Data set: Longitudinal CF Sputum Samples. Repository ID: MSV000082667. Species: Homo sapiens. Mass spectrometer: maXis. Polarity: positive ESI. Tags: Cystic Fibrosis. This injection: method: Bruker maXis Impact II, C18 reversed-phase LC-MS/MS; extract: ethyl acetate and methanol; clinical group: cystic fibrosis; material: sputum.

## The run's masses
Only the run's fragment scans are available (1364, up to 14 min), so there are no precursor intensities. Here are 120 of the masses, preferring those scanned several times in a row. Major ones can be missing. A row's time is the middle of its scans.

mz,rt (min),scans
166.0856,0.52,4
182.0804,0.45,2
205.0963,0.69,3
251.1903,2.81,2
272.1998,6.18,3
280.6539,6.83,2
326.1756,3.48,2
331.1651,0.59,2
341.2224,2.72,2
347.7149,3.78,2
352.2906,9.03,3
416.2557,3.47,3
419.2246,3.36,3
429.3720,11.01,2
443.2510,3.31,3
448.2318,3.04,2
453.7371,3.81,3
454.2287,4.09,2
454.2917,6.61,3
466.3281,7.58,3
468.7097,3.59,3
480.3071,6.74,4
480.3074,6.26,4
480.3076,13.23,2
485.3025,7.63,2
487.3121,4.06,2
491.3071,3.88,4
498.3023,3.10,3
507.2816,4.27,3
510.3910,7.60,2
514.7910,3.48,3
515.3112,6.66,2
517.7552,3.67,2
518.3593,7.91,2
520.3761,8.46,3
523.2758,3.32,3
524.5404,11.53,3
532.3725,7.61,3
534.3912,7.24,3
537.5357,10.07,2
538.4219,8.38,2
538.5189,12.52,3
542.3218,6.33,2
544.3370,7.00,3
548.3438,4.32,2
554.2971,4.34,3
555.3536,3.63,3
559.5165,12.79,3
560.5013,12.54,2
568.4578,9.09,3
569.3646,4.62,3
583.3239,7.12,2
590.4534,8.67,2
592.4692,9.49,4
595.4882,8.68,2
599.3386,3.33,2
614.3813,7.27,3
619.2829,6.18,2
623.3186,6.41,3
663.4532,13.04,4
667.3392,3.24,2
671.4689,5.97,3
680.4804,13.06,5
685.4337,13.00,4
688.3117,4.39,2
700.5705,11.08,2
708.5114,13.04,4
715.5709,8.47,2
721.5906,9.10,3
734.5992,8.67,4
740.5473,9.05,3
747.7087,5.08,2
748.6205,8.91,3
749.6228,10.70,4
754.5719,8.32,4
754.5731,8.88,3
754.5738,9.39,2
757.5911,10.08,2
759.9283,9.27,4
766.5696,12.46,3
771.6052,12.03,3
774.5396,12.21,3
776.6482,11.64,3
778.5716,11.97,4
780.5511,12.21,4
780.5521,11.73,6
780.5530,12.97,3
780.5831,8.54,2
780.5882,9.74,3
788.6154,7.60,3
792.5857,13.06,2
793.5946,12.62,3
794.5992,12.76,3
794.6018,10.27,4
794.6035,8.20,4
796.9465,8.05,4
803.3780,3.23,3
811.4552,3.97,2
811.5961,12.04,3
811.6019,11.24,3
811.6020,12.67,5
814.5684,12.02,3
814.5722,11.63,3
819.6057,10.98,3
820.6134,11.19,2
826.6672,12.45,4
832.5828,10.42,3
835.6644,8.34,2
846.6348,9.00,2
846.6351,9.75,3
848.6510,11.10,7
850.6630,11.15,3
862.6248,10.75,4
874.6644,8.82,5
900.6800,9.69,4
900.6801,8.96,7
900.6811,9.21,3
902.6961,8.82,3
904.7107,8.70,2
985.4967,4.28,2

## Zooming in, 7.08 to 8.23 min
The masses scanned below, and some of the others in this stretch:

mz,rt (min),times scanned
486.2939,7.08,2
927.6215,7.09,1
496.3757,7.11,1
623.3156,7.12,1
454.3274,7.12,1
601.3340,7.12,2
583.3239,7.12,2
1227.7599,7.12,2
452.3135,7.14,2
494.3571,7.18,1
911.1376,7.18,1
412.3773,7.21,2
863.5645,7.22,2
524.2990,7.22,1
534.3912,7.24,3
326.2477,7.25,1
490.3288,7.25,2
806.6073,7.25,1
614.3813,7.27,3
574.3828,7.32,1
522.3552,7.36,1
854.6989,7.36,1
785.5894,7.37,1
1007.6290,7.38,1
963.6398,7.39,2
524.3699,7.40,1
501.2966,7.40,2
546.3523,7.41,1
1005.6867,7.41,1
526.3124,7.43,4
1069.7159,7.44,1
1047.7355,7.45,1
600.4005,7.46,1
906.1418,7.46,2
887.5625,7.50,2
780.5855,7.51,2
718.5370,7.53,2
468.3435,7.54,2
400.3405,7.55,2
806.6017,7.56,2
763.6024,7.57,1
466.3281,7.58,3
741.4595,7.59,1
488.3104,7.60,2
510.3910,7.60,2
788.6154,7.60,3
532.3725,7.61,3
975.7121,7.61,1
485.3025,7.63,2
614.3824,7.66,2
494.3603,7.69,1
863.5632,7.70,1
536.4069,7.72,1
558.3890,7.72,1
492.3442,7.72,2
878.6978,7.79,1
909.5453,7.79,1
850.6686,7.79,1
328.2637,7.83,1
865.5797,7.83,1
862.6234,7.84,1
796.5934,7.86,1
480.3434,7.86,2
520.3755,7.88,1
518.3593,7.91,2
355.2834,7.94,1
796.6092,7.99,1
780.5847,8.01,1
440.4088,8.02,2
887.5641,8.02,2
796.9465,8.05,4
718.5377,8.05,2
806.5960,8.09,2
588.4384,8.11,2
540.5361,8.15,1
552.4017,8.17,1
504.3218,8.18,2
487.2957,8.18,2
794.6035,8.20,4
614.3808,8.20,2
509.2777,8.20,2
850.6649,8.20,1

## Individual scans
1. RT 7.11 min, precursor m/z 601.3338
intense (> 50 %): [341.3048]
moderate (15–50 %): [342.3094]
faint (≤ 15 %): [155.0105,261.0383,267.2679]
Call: Lipid LPI 18:0 (C27H53O12P, [M+H]+); chains and positions are not fixed. Confidence 0.98.
Peak assignments: 261.0383: C13H9O6+; 267.2679: C18H35O+; 341.3048: C21H41O3+

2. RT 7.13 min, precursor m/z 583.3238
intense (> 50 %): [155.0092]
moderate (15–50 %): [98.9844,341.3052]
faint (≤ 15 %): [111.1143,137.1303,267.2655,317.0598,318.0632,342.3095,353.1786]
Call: Best ion formula, uncertain: C27H52O11P+. Confidence 0.64.
Peak assignments: 98.9844: H4O4P+; 155.0092: C3H8O5P+; 267.2655: C18H35O+; 317.0598: C9H18O10P+

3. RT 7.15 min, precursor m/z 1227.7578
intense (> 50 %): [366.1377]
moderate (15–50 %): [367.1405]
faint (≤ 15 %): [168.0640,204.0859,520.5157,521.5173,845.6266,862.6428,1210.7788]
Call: Best ion formula, uncertain: C60H111N2O23+. Confidence 0.60.
Structure candidates for C60H110N2O23 [M+H]+, most likely first: Gb4Cer d18:1/16:0, CCCCCCCCCCCCCC=CC(O)C(COC1OC(CO)C(OC2OC(CO)C(OC3OC(CO)C(O)C(OC4OC(CO)C(O)C(O)C4NC(C)=O)C3O)C(O)C2O)C(O)C1O)NC(=O)CCCCCCCCCCCCCCC 7%; GA1 d18:1/16:0, CCCCCCCCCCCCCC=CC(O)C(COC1OC(CO)C(OC2OC(CO)C(OC3OC(CO)C(O)C(OC4OC(CO)C(O)C(O)C4O)C3NC(C)=O)C(O)C2O)C(O)C1O)NC(=O)CCCCCCCCCCCCCCC 7%; Gb4Cer d18:0/16:1, CCCCCCC=CCCCCCCCC(=O)NC(COC1OC(CO)C(OC2OC(CO)C(OC3OC(CO)C(O)C(OC4OC(CO)C(O)C(O)C4NC(C)=O)C3O)C(O)C2O)C(O)C1O)C(O)CCCCCCCCCCCCCCC 5%; GA1 d18:0/28:5, CCCCCCC=CCCCCCCCC(=O)NC(COC1OC(CO)C(OC2OC(CO)C(OC3OC(CO)C(O)C(OC4OC(CO)C(O)C(O)C4O)C3NC(C)=O)C(O)C2O)C(O)C1O)C(O)CCCCCCCCCCCCCCC 5%; GA1 d20:0/14:1, CCCCC=CCCCCCCCC(=O)NC(COC1OC(CO)C(OC2OC(CO)C(OC3OC(CO)C(O)C(OC4OC(CO)C(O)C(O)C4O)C3NC(C)=O)C(O)C2O)C(O)C1O)C(O)CCCCCCCCCCCCCCCCC 4%; none of these 72%
Peak assignments: 168.0640: C8H10NO3+; 204.0859: C8H14NO5+; 366.1377: C14H24NO10+

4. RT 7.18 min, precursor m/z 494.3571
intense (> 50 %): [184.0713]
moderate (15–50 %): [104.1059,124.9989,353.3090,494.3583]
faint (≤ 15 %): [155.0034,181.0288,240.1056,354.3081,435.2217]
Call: Tentatively the lipid LPC O-17:1 (C25H52NO6P, [M+H]+). Confidence 0.55.
Peak assignments: 104.1059: C5H14NO+; 124.9989: C2H6O4P+; 494.3583: C25H53NO6P+ precursor

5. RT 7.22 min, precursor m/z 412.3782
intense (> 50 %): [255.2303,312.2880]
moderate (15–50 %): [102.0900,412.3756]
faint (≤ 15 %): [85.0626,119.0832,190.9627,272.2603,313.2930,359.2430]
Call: Composition C25H50NO3+; not identified further. This scan alone may not settle the call. Confidence 0.94.
Peak assignments: 102.0900: C5H12NO+; 255.2303: C16H31O2+; 312.2880: C19H38NO2+; 412.3756: C25H50NO3+ precursor

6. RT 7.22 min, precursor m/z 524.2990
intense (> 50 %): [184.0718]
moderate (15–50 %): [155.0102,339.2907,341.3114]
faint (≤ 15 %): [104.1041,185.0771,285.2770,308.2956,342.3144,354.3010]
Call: Best ion formula, uncertain: C24H47NO9P+. Confidence 0.58. Likely class: Glycerophospholipids.
Peak assignments: 155.0102: C3H8O5P+; 285.2770: C18H37O2+

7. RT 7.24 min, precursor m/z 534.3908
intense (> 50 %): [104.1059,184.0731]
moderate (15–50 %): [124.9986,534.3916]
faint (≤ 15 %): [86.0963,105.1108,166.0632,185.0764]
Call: Ion C28H57NO6P+, likely [M+H]+ of C28H56NO6P; structure open. Confidence 0.94. Likely class: Glycerophospholipids.
Peak assignments: 86.0963: C5H12N+; 104.1059: C5H14NO+; 124.9986: C2H6O4P+; 166.0632: C12H8N+; 534.3916: C28H57NO6P+ precursor

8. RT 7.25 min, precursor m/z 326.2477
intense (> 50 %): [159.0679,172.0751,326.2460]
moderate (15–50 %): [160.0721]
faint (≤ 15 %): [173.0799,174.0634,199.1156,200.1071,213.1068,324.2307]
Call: Best ion formula, uncertain: C22H32NO+. The call may need more than this one scan.

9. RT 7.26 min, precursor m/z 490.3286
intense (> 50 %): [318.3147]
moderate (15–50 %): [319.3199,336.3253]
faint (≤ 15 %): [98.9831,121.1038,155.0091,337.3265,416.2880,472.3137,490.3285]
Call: Ion C25H49NO6P+, likely [M+H]+ of C25H48NO6P; structure open. Confidence 0.83. Likely class: Glycerophospholipids.
Structure candidates for C25H48NO6P [M+H]+, most likely first: CCC=CCC=CCC=CCCCCCCCCCCNCCOP(=O)(O)OCC(O)CO (in silico) 6%; CCCCCCCCC=CCCCCCCCCC#COCC(O)COP(=O)(O)OCCN 4%; none of these 90%
Peak assignments: 98.9831: H4O4P+; 155.0091: C3H8O5P+; 318.3147: C22H40N+; 336.3253: C22H42NO+; 416.2880: C22H43NO4P+; 472.3137: C25H47NO5P+; 490.3285: C25H49NO6P+ precursor

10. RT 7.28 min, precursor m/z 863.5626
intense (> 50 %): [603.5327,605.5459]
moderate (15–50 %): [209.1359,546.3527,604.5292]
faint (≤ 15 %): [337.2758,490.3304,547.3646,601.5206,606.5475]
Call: Ion C45H84O13P+, likely [M+H]+ of C45H83O13P; structure open. Confidence 0.74. Likely class: Glycerophospholipids.
Peak assignments: 209.1359: C9H21O5+; 603.5327: C39H71O4+; 605.5459: C39H73O4+

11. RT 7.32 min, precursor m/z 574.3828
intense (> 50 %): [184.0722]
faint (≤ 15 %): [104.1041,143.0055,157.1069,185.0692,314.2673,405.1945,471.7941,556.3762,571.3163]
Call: Likely the lipid LPC 22:3 (C30H56NO7P, [M+H]+). Confidence 0.74.
Peak assignments: 314.2673: C18H36NO3+

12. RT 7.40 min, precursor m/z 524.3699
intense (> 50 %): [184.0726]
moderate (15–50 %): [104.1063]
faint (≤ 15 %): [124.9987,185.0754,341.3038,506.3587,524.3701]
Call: Lipid: LPC 18:0 (C26H54NO7P, [M+H]+).
Peak assignments: 104.1063: C5H14NO+; 124.9987: C2H6O4P+; 341.3038: C21H41O3+; 506.3587: C26H53NO6P+; 524.3701: C26H55NO7P+ precursor

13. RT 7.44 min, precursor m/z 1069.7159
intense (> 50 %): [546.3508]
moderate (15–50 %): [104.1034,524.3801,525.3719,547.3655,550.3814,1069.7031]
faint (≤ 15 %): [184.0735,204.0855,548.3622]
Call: Elutes with scan 12, and the two masses fit one molecule, C26H54NO7P, as [M+H]+ there and [2M+Na]+ here. So this ion is probably C52H108N2NaO14P2+.

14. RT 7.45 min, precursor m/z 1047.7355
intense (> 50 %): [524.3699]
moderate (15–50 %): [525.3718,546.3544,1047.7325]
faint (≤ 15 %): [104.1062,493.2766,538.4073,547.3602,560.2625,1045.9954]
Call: Comes out with scan 12, and the two masses fit one molecule, C26H54NO7P, as [M+H]+ there and [2M+H]+ here. That would make the ion C52H109N2O14P2+.

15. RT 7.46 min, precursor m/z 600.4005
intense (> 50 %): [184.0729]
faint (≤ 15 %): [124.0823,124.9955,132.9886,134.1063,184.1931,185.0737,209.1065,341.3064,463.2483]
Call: Ion C32H59NO7P+, likely [M+H]+ of C32H58NO7P; structure open. Confidence 0.73. Likely class: Glycerophospholipids.
Peak assignments: 341.3064: C24H39N+•

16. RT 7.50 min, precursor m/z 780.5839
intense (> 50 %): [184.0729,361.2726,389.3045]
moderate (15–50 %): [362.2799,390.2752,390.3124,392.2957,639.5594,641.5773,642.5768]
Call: Best ion formula, uncertain: C45H83NO7P+. Confidence 0.89. Likely class: Glycerophospholipids.
Peak assignments: 361.2726: C23H37O3+; 389.3045: C25H41O3+; 642.5768: C42H76NO3+

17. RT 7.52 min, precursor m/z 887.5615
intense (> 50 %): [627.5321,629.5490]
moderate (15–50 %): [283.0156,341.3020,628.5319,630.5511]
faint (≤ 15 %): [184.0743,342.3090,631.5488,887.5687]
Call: Tentatively the lipid PI 38:4 (C47H83O13P, [M+H]+). Confidence 0.53.
Peak assignments: 341.3020: C21H41O3+; 627.5321: C41H71O4+; 629.5490: C41H73O4+; 631.5488: C37H75O7+; 887.5687: C47H84O13P+ precursor

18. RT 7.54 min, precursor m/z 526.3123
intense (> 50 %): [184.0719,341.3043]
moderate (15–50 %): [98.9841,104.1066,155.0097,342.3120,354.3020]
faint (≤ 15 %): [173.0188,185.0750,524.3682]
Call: Lipid LPS 18:0 (C24H48NO9P, [M+H]+); chains and positions are not fixed. Confidence 0.91.
Peak assignments: 98.9841: H4O4P+; 104.1066: C5H14NO+; 155.0097: C3H8O5P+; 341.3043: C21H41O3+

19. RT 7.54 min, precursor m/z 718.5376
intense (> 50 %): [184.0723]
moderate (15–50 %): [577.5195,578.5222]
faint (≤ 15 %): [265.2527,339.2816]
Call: Formula only (level 4): ion C39H77NO8P+; adduct uncertain.
Peak assignments: 578.5222: C33H73NO4P+

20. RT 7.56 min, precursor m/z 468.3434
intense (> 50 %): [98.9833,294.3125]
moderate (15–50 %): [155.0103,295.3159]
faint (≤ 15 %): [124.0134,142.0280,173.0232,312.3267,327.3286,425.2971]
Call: Likely the lipid LPE O-18:0 (C23H50NO6P, [M+H]+). Confidence 0.80.
Peak assignments: 98.9833: H4O4P+; 155.0103: C3H8O5P+; 294.3125: C20H40N+

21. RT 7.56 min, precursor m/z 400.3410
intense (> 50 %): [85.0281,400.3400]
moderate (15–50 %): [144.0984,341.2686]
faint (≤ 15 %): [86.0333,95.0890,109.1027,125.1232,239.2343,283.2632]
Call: Composition C23H46NO4+; not identified further. Confidence 0.91. Likely class: Fatty Acyls. This scan alone may not settle the call.
Peak assignments: 85.0281: C4H5O2+; 239.2343: C16H31O+; 283.2632: C18H35O2+; 341.2686: C20H37O4+; 400.3400: C23H46NO4+ precursor

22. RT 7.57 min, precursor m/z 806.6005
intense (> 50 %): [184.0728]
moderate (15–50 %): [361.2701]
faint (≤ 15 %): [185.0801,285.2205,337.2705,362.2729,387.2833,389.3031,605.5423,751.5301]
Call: Best ion formula, uncertain: C47H85NO7P+. This scan alone may not settle the call. Confidence 0.72.
Peak assignments: 185.0801: C9H13O4+; 285.2205: C20H29O+; 337.2705: C21H37O3+; 361.2701: C23H37O3+; 389.3031: C25H41O3+

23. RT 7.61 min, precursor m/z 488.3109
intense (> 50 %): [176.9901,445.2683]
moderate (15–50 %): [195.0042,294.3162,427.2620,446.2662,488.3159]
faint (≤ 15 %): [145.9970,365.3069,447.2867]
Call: Ion C23H48NNaO6P+, likely [M+Na]+ of C23H48NO6P; structure open. This scan alone may not settle the call. Confidence 0.78.
Peak assignments: 145.9970: C2H6NNaO3P+; 445.2683: C21H43NaO6P+; 447.2867: C23H44O6P+

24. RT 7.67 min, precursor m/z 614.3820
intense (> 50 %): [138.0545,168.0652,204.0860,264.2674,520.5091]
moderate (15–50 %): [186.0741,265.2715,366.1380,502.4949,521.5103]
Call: Fragments with one fitting formula: 168.0652 C8H10NO3+, 138.0545 C7H8NO2+. Formula: undetermined. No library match.

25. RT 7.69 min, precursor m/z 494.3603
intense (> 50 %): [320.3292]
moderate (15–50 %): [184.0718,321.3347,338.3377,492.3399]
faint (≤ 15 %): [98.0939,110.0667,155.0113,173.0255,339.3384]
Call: Likely the lipid LPE O-20:1 (C25H52NO6P, [M+H]+). Confidence 0.78.
Peak assignments: 320.3292: C22H42N+; 338.3377: C22H44NO+

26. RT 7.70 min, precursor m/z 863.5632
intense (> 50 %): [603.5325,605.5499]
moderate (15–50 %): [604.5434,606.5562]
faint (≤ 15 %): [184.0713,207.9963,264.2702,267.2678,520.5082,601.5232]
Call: Ion C45H84O13P+, likely [M+H]+ of C45H83O13P; structure open. Confidence 0.80. Likely class: Glycerophospholipids.
Peak assignments: 267.2678: C18H35O+; 603.5325: C39H71O4+; 605.5499: C39H73O4+

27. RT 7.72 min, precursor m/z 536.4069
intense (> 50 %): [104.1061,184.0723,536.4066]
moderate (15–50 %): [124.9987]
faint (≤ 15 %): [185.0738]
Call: Tentatively the lipid LPC O-20:1 (C28H58NO6P, [M+H]+). Confidence 0.94.
Peak assignments: 104.1061: C5H14NO+; 124.9987: C2H6O4P+; 536.4066: C28H59NO6P+ precursor

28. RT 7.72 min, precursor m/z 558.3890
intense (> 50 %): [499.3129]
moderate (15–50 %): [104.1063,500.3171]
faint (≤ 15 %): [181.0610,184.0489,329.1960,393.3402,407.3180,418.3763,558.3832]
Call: Elutes with scan 27, and the two masses fit one molecule, C28H58NO6P, as [M+H]+ there and [M+Na]+ here. The ion is then C28H58NNaO6P+.
Structure candidates for C28H58NO6P [M+Na]+, most likely first: CCCCCCCCCCCCCCCCCCOCC(CP(=O)([O-])OCC[N+](C)(C)C)OC(C)=O 21%; 1-octadecyl-2-(1E-ethenyl)-glycero-3-phosphocholine, C=COC(COCCCCCCCCCCCCCCCCCC)COP(=O)([O-])OCC[N+](C)(C)C 6%; CCCCCCC=CCCCCCCCCCCCOCC(COP(=O)([O-])OCC[N+](C)(C)C)OC 5%; CCCCCCCCCCCCCCCCCCOCC(COP(=O)([O-])CC[N+](C)(C)C)OC(C)=O 4%; none of these 64%
Peak assignments: 104.1063: C5H14NO+; 499.3129: C25H49NaO6P+; 558.3832: C28H58NNaO6P+ precursor

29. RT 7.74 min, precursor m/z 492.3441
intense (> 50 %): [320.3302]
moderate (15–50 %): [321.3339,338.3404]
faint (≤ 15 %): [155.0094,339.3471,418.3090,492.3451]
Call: Likely the lipid LPE O-20:2 (C25H50NO6P, [M+H]+). Confidence 0.88.
Peak assignments: 155.0094: C3H8O5P+; 320.3302: C22H42N+; 338.3404: C22H44NO+; 492.3451: C25H51NO6P+ precursor

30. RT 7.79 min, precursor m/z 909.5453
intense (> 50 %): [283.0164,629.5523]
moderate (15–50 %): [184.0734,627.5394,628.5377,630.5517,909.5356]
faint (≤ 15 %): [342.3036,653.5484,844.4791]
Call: Likely the lipid PI 38:4 (C47H83O13P, [M+Na]+). Confidence 0.74.
Peak assignments: 283.0164: C6H13NaO9P+; 627.5394: C36H77NaO4P+; 653.5484: C43H73O4+; 909.5356: C47H83NaO13P+ precursor

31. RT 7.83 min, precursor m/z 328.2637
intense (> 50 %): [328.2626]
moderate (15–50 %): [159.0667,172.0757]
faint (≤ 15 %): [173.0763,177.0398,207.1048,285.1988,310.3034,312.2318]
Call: Best ion formula, uncertain: C22H34NO+. Confidence 0.71.
Structure candidates for C22H33NO [M+H]+, most likely first: 2-dodecyl-1-methylquinolin-4-one, CCCCCCCCCCCCc1cc(=O)c2ccccc2n1C 11%; none of these 89%
Peak assignments: 159.0667: C10H9NO+•; 172.0757: C11H10NO+; 312.2318: C21H30NO+; 328.2626: C22H34NO+ precursor

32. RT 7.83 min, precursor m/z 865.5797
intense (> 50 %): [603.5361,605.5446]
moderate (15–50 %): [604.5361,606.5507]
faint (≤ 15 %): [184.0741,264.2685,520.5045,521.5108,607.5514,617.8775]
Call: Best ion formula, uncertain: C45H86O13P+.

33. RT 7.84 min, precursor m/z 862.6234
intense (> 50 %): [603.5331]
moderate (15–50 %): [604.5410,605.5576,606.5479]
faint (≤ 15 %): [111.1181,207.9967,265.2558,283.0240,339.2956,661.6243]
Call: Best ion formula, uncertain: C46H88NO13+. This scan alone may not settle the call. Confidence 0.72.
Peak assignments: 603.5331: C39H71O4+; 604.5410: C39H72O4+•

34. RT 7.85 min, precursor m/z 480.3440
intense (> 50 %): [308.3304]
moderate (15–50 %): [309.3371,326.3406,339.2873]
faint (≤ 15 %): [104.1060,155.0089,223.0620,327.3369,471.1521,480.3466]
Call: Best ion formula, uncertain: C24H51NO6P+. Confidence 0.62. Likely class: Glycerophospholipids.
Peak assignments: 104.1060: C5H14NO+; 155.0089: C3H8O5P+; 308.3304: C21H42N+; 326.3406: C21H44NO+; 339.2873: C21H39O3+; 480.3466: C24H51NO6P+ precursor

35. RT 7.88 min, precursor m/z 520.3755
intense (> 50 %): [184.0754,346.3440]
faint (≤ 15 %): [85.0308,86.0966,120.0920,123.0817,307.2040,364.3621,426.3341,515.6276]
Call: Ion C27H55NO6P+, likely [M+H]+ of C27H54NO6P; structure open. Confidence 0.76. Likely class: Glycerophospholipids.
Peak assignments: 86.0966: C5H12N+; 346.3440: C24H44N+; 426.3341: C21H49NO5P+

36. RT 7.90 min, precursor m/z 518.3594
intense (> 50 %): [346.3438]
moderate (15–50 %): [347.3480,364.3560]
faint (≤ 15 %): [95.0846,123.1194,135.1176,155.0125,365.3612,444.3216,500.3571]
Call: Ion C27H53NO6P+, likely [M+H]+ of C27H52NO6P; structure open. Confidence 0.88. Likely class: Glycerophospholipids.
Peak assignments: 95.0846: C7H11+; 346.3438: C24H44N+; 364.3560: C24H46NO+; 444.3216: C24H47NO4P+

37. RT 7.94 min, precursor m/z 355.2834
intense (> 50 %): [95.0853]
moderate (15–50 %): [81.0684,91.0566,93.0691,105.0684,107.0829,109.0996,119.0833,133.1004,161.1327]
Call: Ion C21H39O4+, likely [M+H]+ of C21H38O4; structure open. Confidence 0.95. Likely class: Fatty Acyls.
Peak assignments: 81.0684: C6H9+; 93.0691: C7H9+; 95.0853: C7H11+; 105.0684: C8H9+; 109.0996: C8H13+; 133.1004: C10H13+

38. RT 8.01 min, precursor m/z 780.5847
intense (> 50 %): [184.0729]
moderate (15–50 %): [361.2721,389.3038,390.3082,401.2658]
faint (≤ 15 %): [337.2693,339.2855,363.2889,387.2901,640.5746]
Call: Best ion formula, uncertain: C45H83NO7P+. Confidence 0.89. Likely class: Glycerophospholipids.
Peak assignments: 339.2855: C21H39O3+; 361.2721: C23H37O3+; 363.2889: C23H39O3+; 389.3038: C25H41O3+; 640.5746: C39H79NO3P+

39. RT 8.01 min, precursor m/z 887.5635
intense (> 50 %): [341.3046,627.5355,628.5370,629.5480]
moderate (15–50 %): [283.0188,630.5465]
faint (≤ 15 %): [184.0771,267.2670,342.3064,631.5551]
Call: Tentatively the lipid PI 38:4 (C47H83O13P, [M+H]+). Confidence 0.53.
Peak assignments: 267.2670: C18H35O+; 283.0188: C8H12O9P+; 341.3046: C21H41O3+; 628.5370: C41H72O4+•; 629.5480: C41H73O4+

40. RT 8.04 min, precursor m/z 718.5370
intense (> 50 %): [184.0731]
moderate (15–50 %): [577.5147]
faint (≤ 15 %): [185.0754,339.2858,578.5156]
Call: Composition C39H77NO8P+; not identified further. Confidence 1.00. Likely class: Glycerophospholipids.
Peak assignments: 339.2858: C21H39O3+; 577.5147: C37H69O4+

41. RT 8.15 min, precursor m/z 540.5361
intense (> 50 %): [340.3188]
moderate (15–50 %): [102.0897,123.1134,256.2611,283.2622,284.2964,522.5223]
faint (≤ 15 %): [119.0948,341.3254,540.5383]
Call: Best ion formula, uncertain: C34H70NO3+. Confidence 0.53.
Peak assignments: 256.2611: C16H34NO+; 283.2622: C18H35O2+; 340.3188: C21H42NO2+; 522.5223: C34H68NO2+

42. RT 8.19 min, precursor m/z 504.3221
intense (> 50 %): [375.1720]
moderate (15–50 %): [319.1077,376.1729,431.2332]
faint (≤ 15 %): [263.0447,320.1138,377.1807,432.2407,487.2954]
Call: [M+NH4]+ of C29H43O4P; best candidate, uncertain: CC(C)(C)c1cc2c(c(C(C)(C)C)c1)OP(=O)(O)Oc1c(cc(C(C)(C)C)cc1C(C)(C)C)C2. Confidence 0.61.
Structure candidates for C29H43O4P [M+NH4]+, most likely first: CC(C)(C)c1cc2c(c(C(C)(C)C)c1)OP(=O)(O)Oc1c(cc(C(C)(C)C)cc1C(C)(C)C)C2 61%; none of these 39%
Peak assignments: 263.0447: C13H12O4P+; 319.1077: C17H20O4P+; 375.1720: C21H28O4P+; 431.2332: C25H36O4P+; 487.2954: C29H44O4P+

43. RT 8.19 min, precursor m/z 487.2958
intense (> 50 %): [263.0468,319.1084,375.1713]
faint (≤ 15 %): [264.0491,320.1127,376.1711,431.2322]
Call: Comes out with scan 42, and together they fit one molecule, C29H43O4P, as [M+NH4]+ there and [M+H]+ here. The ion is then C29H44O4P+.
Structure candidates for C29H43O4P [M+H]+, most likely first: CC(C)(C)c1cc2c(c(C(C)(C)C)c1)OP(=O)(O)Oc1c(cc(C(C)(C)C)cc1C(C)(C)C)C2 50%; CC(C)(C)c1ccc2c(C(C)(C)C)c1Cc1c(C(C)(C)C)ccc(c1C(C)(C)C)OP(=O)(O)O2 4%; COP1(=O)Oc2c(cc(C(C)(C)C)cc2C(C)(C)C)-c2cc(C(C)(C)C)cc(C(C)(C)C)c2O1 4%; CC(C)(C)c1cc2c(c(C(C)(C)C)c1)Cc1c(cc(C(C)(C)C)cc1C(C)(C)C)OP(=O)(O)O2 4%; none of these 38%
Peak assignments: 319.1084: C17H20O4P+; 375.1713: C21H28O4P+; 431.2322: C25H36O4P+

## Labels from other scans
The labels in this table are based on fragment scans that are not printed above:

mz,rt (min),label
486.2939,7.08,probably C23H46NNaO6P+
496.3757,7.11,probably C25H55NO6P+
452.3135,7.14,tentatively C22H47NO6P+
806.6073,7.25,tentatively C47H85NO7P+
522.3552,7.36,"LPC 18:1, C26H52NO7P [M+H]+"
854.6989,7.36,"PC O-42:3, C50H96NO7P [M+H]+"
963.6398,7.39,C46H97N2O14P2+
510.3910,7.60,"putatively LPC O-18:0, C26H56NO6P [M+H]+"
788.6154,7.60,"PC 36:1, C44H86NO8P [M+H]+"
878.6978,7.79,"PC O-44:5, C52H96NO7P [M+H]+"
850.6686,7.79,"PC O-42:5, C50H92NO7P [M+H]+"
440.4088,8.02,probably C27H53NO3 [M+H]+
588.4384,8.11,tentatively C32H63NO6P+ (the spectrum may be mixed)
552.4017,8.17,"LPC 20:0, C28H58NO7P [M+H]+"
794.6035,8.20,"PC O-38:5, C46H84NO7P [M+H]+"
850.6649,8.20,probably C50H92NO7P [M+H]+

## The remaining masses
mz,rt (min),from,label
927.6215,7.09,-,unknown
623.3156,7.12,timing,probably [M+Na]+ of the molecule that gives 601.3340 (LPI 18:0)
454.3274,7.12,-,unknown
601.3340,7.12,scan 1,"LPI 18:0, C27H53O12P [M+H]+"
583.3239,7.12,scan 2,tentatively C27H52O11P+
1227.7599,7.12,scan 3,tentatively C60H111N2O23+
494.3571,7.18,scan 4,"tentatively LPC O-17:1, C25H52NO6P [M+H]+"
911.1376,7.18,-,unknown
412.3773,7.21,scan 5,probably C25H50NO3+
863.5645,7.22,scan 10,probably C45H83O13P [M+H]+
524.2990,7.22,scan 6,tentatively C24H47NO9P+
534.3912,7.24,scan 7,probably C28H56NO6P [M+H]+
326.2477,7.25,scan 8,tentatively C22H32NO+
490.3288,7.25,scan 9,probably C25H48NO6P [M+H]+
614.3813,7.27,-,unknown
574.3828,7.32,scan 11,"likely LPC 22:3, C30H56NO7P [M+H]+"
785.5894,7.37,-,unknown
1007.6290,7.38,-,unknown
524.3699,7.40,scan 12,"LPC 18:0, C26H54NO7P [M+H]+"
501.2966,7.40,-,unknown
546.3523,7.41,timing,probably [M+Na]+ of the molecule that gives 524.3699 (LPC 18:0)
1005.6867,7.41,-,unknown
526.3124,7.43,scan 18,"LPS 18:0, C24H48NO9P [M+H]+"
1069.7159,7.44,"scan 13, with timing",probably [2M+Na]+ of the molecule that gives 524.3699 (LPC 18:0)
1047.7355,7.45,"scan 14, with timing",probably [2M+H]+ of the molecule that gives 524.3699 (LPC 18:0)
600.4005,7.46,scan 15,probably C32H58NO7P [M+H]+
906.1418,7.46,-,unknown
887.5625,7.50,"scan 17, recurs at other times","tentatively PI 38:4, C47H83O13P [M+H]+ (perhaps background, or a peak's tail)"
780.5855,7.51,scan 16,tentatively C45H83NO7P+
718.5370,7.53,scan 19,C39H77NO8P+
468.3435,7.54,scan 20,"likely LPE O-18:0, C23H50NO6P [M+H]+"
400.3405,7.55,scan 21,probably C23H46NO4+
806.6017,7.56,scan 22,tentatively C47H85NO7P+
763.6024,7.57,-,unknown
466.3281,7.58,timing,probably [M+H]+ of the molecule that gives 488.3104 (C23H48NO6P)
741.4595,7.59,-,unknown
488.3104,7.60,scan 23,probably C23H48NO6P [M+Na]+
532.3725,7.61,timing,probably [M+Na]+ of the molecule that gives 510.3910 (putatively LPC O-18:0)
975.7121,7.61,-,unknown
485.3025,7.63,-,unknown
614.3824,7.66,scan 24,unknown
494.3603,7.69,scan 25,"likely LPE O-20:1, C25H52NO6P [M+H]+"
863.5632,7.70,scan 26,probably C45H83O13P [M+H]+
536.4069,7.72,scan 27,"tentatively LPC O-20:1, C28H58NO6P [M+H]+"
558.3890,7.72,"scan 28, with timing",probably [M+Na]+ of the molecule that gives 536.4069 (tentatively LPC O-20:1)
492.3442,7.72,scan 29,"likely LPE O-20:2, C25H50NO6P [M+H]+"
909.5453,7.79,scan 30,"likely PI 38:4, C47H83O13P [M+Na]+"
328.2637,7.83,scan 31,tentatively C22H34NO+
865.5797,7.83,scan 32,tentatively C45H86O13P+
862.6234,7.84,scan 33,tentatively C46H88NO13+
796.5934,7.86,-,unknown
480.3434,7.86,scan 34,tentatively C24H51NO6P+
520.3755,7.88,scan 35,probably C27H54NO6P [M+H]+
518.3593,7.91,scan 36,probably C27H52NO6P [M+H]+
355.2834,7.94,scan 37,probably C21H38O4 [M+H]+
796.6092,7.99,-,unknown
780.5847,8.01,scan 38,tentatively C45H83NO7P+
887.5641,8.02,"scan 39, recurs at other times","tentatively PI 38:4, C47H83O13P [M+H]+ (perhaps background, or a peak's tail)"
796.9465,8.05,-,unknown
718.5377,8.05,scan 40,C39H77NO8P+
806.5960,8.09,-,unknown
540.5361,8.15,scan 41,tentatively C34H70NO3+
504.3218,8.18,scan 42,"tentatively CC(C)(C)c1cc2c(c(C(C)(C)C)c1)OP(=O)(O)Oc1c(cc(C(C)(C)C)cc1C(C)(C)C)C2, C29H43O4P [M+NH4]+, usually a lab contaminant"
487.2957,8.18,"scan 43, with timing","probably [M+H]+ of the molecule that gives 504.3218 (C29H43O4P), usually a lab contaminant"
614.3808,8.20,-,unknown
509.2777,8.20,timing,"probably [M+Na]+ of the molecule that gives 504.3218 (C29H43O4P), usually a lab contaminant"

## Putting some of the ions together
- At 7.12 min, 2 masses probably come from one molecule, LPI 18:0 (C27H53O12P): 601.3340 [M+H]+ and 623.3156 [M+Na]+.
- At 7.40 min, 4 masses probably come from one molecule, LPC 18:0 (C26H54NO7P): 524.3699 [M+H]+, 546.3523 [M+Na]+, 1047.7355 [2M+H]+ and 1069.7159 [2M+Na]+.
- At 7.60 min, 2 masses probably come from one molecule, C23H48NO6P: 488.3104 [M+Na]+ and 466.3281 [M+H]+.
- At 7.60 min, 2 masses probably come from one molecule, putatively LPC O-18:0 (C26H56NO6P): 510.3910 [M+H]+ and 532.3725 [M+Na]+.
- At 7.72 min, 2 masses probably come from one molecule, tentatively LPC O-20:1 (C28H58NO6P): 536.4069 [M+H]+ and 558.3890 [M+Na]+.
- At 8.18 min, 3 masses probably come from one molecule, tentatively CC(C)(C)c1cc2c(c(C(C)(C)C)c1)OP(=O)(O)Oc1c(cc(C(C)(C)C)cc1C(C)(C)C)C2 (C29H43O4P), usually a lab contaminant: 504.3218 [M+NH4]+, 487.2957 [M+H]+ and 509.2777 [M+Na]+.